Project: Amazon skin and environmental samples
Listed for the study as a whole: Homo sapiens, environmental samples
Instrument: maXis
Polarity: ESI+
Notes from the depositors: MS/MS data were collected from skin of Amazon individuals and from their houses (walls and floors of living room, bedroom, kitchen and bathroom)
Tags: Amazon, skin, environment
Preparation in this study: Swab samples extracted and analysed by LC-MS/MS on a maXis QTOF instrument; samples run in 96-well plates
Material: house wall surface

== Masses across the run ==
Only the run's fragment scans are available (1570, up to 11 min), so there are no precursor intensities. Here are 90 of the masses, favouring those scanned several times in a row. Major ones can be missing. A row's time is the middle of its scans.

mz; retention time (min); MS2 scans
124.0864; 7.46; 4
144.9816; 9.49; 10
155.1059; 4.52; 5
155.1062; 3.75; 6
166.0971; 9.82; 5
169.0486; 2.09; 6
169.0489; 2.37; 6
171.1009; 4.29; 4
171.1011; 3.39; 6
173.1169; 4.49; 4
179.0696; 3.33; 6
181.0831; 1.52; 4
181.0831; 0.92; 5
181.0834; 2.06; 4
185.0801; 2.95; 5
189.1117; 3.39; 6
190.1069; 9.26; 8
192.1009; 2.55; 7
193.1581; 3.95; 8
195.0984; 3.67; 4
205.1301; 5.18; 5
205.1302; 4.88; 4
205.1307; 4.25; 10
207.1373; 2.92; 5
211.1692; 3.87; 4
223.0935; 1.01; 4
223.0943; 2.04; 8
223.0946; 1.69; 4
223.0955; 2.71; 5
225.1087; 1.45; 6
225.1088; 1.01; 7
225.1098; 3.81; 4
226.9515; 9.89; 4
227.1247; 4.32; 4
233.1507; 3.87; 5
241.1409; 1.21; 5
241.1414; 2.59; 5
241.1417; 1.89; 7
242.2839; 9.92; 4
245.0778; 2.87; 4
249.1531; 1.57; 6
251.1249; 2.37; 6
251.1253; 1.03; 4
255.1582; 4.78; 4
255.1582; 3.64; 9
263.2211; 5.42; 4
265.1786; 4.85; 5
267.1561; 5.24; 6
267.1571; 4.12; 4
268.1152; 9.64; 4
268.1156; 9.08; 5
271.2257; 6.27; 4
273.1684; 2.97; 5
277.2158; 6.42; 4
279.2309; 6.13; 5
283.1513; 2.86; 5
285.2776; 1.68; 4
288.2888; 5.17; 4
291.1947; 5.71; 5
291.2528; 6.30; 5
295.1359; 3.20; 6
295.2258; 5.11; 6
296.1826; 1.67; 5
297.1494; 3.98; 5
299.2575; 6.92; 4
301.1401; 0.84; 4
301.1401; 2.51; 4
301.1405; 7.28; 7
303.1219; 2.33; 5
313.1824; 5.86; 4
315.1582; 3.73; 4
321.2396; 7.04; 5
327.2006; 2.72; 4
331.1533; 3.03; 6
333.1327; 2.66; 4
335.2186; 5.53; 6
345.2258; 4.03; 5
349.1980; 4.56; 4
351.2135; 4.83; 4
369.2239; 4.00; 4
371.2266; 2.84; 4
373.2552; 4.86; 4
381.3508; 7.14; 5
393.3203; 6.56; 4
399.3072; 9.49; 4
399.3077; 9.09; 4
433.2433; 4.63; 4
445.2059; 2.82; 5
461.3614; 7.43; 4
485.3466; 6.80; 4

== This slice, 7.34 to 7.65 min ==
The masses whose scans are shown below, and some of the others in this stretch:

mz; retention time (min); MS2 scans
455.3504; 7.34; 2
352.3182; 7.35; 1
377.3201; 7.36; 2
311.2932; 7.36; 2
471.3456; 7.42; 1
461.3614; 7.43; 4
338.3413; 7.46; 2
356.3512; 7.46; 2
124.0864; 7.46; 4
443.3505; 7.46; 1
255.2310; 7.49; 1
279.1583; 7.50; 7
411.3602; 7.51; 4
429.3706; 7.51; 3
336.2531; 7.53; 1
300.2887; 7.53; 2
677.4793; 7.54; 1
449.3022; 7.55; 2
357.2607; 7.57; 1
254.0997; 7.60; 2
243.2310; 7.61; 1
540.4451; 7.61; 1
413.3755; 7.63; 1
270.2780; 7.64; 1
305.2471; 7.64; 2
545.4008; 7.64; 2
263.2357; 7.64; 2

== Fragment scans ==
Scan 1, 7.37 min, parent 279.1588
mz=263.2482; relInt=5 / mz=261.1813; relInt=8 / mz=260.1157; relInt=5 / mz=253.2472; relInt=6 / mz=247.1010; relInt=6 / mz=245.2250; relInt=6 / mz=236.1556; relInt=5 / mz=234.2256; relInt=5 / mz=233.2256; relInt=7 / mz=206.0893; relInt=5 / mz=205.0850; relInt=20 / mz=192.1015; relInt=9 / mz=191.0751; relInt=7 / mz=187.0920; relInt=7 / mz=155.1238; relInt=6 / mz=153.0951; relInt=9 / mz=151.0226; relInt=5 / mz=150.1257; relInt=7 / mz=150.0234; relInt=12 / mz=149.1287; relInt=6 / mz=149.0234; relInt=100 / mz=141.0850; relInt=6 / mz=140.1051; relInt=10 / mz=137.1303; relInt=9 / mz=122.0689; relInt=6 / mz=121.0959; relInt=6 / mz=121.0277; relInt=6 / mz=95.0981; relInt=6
[M+H]+ of C16H22O4; a weak lead is Dibutyl phthalate, CCCCOC(=O)c1ccccc1C(=O)OCCCC or something close to it. Estimated probability 0.52.
Chance of each structure for C16H22O4 [M+H]+: Dibutyl phthalate, CCCCOC(=O)c1ccccc1C(=O)OCCCC: 23%; other: 77%
Peak formulas, by exact mass: 205.0850: C12H13O3+ (C4H10O lost); 149.0234: C8H5O3+ (C8H18O lost); 121.0277: C7H5O2+ (C9H18O2 lost)

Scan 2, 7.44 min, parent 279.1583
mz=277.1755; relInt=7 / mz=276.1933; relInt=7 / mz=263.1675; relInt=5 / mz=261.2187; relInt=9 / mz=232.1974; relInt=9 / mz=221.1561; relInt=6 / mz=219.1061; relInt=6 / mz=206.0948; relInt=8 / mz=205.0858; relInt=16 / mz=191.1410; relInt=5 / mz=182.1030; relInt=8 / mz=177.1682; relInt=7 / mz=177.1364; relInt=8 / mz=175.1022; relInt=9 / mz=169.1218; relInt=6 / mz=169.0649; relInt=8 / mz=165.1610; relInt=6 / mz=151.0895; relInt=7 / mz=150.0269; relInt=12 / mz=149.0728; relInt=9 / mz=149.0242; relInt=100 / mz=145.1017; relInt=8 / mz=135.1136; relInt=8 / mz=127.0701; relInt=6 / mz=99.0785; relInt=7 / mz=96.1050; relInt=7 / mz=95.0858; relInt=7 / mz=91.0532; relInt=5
[M+H]+ of C16H22O4; a weak lead is Dibutyl phthalate, CCCCOC(=O)c1ccccc1C(=O)OCCCC or something close to it. Estimated probability 0.52. Class: Benzene and substituted derivatives.
Chance of each structure for C16H22O4 [M+H]+: Dibutyl phthalate, CCCCOC(=O)c1ccccc1C(=O)OCCCC: 24%; Butyl isobutyl phthalate, CCCCOC(=O)c1ccccc1C(=O)OCC(C)C: 4%; other: 72%
Peak formulas, by exact mass: 205.0858: C12H13O3+ (C4H10O lost); 169.1218: C10H17O2+ (C6H6O2 lost); 149.0242: C8H5O3+ (C8H18O lost); 145.1017: C11H13+ (C5H10O4 lost); 95.0858: C7H11+ (C9H12O4 lost)

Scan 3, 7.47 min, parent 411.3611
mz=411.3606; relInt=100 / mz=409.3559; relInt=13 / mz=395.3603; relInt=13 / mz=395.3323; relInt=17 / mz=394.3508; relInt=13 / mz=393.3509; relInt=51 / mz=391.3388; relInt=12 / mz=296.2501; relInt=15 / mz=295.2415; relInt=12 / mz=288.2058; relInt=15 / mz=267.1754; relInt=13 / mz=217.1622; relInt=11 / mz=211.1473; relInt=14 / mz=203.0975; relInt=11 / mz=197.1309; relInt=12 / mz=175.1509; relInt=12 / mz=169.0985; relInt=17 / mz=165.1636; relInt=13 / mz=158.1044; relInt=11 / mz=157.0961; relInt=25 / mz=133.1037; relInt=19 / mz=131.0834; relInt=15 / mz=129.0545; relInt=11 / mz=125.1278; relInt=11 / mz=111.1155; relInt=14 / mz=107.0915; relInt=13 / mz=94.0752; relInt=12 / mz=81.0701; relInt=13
Ion formula probably C29H47O+. This scan alone may not settle the call.

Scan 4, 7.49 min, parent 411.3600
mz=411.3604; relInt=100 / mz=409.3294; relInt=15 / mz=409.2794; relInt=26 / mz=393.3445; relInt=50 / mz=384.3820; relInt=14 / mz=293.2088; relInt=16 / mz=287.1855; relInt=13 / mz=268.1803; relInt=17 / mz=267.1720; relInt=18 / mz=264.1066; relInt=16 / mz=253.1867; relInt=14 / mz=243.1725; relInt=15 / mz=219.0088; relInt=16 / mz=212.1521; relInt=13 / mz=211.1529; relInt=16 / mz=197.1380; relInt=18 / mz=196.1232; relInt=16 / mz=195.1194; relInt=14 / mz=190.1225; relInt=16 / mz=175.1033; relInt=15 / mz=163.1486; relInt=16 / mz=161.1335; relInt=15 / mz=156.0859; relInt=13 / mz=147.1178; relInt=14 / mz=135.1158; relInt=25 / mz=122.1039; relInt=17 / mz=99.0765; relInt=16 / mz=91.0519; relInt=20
Ion formula probably C29H47O+. This scan alone may not settle the call. Some main peaks are unassigned, so the spectrum may be mixed.

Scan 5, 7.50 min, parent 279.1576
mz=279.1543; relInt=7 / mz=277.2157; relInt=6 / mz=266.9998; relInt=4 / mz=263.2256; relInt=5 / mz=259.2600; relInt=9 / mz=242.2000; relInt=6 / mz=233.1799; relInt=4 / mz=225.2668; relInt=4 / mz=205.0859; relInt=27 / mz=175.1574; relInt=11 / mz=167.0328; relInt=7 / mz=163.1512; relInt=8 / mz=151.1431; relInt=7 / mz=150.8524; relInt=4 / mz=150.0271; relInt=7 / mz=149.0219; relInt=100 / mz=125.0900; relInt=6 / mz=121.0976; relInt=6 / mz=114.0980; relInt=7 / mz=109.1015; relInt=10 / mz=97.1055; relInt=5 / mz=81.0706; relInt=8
Ion formula C16H23O4+; adduct and structure open. This scan alone may not settle the call.

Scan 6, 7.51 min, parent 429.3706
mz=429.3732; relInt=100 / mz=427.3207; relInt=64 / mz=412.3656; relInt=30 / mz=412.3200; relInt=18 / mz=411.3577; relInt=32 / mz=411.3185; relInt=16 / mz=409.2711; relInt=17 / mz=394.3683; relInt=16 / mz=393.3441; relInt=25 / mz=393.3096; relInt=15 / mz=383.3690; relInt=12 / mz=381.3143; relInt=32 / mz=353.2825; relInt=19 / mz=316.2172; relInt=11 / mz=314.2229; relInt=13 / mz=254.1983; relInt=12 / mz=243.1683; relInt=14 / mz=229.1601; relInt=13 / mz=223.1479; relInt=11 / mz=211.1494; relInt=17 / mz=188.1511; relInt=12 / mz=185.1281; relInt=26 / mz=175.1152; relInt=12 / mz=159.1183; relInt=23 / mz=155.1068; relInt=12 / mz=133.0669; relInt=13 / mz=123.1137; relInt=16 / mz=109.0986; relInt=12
Mass differences fit H2O to 411.3577.

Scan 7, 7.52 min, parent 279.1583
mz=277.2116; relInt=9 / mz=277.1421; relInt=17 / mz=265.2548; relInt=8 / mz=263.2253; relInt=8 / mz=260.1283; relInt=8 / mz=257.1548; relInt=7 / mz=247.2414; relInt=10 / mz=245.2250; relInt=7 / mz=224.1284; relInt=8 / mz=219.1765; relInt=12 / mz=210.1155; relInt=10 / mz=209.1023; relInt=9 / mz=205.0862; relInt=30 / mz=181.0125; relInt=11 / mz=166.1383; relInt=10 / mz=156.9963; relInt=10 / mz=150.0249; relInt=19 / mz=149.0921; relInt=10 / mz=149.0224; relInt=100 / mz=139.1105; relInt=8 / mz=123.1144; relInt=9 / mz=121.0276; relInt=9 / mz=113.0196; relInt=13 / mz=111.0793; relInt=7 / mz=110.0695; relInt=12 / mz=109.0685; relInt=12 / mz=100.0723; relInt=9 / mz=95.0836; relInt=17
[M+H]+ of C16H22O4; a weak lead is Dibutyl phthalate, CCCCOC(=O)c1ccccc1C(=O)OCCCC or something close to it.

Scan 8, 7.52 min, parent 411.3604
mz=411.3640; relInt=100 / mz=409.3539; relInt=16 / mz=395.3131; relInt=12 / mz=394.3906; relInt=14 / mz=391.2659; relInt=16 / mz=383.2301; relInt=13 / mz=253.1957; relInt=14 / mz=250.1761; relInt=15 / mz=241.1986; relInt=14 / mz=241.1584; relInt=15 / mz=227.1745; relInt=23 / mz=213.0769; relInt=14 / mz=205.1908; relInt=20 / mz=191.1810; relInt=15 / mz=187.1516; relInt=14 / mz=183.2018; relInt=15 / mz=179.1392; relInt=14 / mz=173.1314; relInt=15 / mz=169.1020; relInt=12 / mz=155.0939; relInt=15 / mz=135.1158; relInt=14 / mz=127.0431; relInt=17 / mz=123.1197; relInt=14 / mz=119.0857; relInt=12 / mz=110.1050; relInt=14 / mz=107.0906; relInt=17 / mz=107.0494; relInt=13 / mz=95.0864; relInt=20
Ion formula probably C29H47O+. This scan alone may not settle the call. Some main peaks are unassigned, so the spectrum may be mixed.

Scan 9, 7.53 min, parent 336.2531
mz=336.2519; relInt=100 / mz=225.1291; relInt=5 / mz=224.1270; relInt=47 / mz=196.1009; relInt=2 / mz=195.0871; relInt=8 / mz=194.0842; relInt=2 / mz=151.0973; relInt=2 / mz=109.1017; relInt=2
Likely formula C20H33NO3 ([M+H]+, ion C20H34NO3+). Estimated probability 0.74.
Peak formulas, by exact mass: 336.2519: C20H34NO3+ precursor; 224.1270: C12H18NO3+ (C8H16 lost); 109.1017: C8H13+

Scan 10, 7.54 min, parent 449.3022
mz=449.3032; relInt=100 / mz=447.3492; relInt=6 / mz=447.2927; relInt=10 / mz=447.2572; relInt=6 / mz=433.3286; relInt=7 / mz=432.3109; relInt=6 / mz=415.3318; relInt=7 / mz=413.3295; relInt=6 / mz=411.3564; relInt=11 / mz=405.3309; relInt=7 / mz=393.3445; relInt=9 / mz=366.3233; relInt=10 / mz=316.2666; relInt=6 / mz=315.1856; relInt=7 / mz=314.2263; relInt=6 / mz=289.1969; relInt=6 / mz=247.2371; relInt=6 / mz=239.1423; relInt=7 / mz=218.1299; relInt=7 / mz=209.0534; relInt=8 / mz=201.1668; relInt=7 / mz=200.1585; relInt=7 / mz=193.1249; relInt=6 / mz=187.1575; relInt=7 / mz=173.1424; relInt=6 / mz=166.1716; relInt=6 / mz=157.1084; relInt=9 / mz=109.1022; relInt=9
Ion formula probably C28H42NaO3+. This ion alone may not settle the call.

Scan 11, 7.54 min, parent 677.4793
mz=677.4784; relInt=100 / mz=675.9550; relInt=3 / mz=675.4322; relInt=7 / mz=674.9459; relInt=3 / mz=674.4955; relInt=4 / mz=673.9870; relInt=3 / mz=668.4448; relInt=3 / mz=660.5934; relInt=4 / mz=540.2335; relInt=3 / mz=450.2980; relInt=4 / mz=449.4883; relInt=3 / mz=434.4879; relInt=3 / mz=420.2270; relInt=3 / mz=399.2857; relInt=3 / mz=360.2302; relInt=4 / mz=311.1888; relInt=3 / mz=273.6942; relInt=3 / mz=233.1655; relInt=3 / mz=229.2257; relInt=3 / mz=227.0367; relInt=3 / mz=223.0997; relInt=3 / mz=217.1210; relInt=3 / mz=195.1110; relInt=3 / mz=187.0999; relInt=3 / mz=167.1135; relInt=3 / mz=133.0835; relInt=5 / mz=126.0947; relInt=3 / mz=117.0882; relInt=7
Ion formula probably C34H70NaO11+. This ion alone may not settle the call.

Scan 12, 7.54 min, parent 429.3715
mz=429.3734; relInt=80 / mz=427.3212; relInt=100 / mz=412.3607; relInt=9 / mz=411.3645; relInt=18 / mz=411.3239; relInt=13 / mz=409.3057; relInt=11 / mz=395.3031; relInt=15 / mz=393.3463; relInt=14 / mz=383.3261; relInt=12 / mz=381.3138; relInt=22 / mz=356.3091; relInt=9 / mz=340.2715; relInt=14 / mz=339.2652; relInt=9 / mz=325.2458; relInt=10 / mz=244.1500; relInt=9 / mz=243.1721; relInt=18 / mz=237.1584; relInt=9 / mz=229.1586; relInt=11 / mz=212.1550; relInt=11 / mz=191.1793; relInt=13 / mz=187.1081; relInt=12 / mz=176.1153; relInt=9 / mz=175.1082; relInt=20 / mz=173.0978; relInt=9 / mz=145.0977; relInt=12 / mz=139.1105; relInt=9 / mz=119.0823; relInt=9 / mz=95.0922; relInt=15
Ion formula probably C29H49O2+. This scan alone may not settle the call.

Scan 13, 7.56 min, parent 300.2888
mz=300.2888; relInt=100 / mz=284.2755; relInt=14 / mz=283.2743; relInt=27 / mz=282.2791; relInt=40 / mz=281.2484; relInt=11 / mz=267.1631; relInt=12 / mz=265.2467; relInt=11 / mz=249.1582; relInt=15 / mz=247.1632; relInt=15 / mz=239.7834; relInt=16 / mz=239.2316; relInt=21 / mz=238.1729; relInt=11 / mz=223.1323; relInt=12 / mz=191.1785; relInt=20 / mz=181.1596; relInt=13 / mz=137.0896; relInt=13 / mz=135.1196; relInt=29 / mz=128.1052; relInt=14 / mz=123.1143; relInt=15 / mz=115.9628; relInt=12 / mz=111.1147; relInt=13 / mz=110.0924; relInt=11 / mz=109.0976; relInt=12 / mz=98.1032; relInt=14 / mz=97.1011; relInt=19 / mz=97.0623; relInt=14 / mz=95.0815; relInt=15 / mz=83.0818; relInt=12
Ion formula probably C18H38NO2+. Some main peaks are unassigned, so the spectrum may be mixed.

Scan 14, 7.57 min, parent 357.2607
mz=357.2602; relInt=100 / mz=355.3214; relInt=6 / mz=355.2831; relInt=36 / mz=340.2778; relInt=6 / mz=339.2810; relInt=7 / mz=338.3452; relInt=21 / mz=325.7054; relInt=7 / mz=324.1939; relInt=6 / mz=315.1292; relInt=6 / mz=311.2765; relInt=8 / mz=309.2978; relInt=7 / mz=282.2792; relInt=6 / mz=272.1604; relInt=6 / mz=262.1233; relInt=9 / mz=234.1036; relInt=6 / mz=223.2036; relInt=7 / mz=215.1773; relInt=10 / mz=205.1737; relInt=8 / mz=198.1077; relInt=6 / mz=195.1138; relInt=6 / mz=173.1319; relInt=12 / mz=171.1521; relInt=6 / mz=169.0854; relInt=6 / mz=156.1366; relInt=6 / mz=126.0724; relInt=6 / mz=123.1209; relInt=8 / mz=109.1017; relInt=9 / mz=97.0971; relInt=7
Small ions: 173.1319 C13H17+, 109.1017 C8H13+.

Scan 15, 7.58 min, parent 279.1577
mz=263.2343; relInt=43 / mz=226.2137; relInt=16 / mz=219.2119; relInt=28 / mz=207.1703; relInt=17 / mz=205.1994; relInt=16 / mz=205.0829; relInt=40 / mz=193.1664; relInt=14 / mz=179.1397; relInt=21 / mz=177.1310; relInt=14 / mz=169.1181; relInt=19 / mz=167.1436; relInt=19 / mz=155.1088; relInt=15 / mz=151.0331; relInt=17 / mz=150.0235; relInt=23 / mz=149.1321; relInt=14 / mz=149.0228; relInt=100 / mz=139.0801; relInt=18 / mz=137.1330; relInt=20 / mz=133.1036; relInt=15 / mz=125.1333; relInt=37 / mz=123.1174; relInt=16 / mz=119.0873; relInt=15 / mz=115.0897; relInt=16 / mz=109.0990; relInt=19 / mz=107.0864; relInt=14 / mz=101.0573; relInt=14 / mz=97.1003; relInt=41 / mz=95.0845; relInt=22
Ion formula probably C16H23O4+. This scan alone may not settle the call. Some main peaks are unassigned, so the spectrum may be mixed.

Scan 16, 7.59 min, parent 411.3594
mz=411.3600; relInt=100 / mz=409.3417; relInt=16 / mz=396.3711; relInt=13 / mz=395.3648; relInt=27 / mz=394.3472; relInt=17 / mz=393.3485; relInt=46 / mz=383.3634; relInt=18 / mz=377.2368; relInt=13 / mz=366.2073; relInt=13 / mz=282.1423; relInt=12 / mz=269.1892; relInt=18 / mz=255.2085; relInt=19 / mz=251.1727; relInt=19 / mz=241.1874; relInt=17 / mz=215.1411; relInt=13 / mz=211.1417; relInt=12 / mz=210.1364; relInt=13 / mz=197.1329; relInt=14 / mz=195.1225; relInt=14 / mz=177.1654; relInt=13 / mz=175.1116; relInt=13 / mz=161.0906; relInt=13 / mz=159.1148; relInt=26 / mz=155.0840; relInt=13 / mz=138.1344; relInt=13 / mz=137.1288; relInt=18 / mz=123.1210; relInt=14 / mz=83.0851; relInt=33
Mass differences fit H2O to 393.3485, CO to 383.3634. Formula candidates: C24H47N2O3+ 0.82. Top candidate: [M+H]+ of C24H46N2O3. If C24H47N2O3+: fragments: 393.3485 C24H45N2O2+, 383.3634 C23H47N2O2+, 197.1329 C15H17+, 175.1116 C12H15O+, 83.0851 C6H11+.

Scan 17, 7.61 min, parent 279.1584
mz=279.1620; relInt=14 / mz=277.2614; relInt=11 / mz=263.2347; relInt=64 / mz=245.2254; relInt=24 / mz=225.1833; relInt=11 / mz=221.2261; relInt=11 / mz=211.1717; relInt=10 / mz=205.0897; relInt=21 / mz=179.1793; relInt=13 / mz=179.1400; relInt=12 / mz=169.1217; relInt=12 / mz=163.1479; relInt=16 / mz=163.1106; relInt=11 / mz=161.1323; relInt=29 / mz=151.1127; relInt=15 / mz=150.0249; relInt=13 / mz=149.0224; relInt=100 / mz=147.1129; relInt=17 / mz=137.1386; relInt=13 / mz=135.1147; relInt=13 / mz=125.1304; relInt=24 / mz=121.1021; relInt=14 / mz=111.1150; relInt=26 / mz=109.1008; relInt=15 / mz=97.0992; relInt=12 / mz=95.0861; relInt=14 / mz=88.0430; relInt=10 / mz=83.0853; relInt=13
[M+H]+ of C16H22O4; a weak lead is Dibutyl phthalate, CCCCOC(=O)c1ccccc1C(=O)OCCCC or something close to it. Some main peaks are unassigned, so the spectrum may be mixed.

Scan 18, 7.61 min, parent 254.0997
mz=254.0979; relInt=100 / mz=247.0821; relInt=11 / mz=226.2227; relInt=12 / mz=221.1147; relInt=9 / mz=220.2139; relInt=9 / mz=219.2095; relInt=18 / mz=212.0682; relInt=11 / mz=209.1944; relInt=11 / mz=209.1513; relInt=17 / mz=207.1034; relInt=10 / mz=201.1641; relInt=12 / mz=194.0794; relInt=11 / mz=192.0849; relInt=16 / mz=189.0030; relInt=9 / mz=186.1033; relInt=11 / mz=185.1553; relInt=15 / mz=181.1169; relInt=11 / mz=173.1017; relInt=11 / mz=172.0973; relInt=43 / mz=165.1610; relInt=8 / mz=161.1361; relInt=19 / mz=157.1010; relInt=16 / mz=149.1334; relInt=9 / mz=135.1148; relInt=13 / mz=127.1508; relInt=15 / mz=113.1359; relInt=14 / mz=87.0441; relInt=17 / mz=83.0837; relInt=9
Small ions: 172.0973 C8H14NO3+, 87.0441 C4H7O2+.

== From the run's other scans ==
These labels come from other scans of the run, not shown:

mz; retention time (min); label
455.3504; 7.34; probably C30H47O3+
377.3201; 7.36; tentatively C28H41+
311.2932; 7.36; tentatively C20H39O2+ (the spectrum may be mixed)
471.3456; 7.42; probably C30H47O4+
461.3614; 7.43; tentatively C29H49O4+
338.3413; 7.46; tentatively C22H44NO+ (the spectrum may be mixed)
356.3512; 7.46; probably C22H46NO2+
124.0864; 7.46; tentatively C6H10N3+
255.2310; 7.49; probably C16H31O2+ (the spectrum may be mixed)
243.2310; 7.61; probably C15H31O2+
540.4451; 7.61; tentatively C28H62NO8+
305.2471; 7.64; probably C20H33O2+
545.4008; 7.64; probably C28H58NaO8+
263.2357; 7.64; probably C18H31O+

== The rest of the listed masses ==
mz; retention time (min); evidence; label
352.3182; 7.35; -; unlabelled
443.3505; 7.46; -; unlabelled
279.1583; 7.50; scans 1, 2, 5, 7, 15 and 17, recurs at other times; tentatively Dibutyl phthalate or an isomer, C16H22O4 [M+H]+, usually a lab contaminant (perhaps background, or a peak's tail)
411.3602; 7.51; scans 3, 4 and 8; tentatively C29H47O+
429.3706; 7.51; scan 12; tentatively C29H49O2+
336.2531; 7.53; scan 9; probably C20H33NO3 [M+H]+
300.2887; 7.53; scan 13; tentatively C18H38NO2+ (the spectrum may be mixed)
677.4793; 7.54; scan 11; tentatively C34H70NaO11+
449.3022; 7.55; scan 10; tentatively C28H42NaO3+
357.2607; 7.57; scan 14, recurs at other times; unlabelled (perhaps background, or a peak's tail)
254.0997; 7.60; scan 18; unlabelled
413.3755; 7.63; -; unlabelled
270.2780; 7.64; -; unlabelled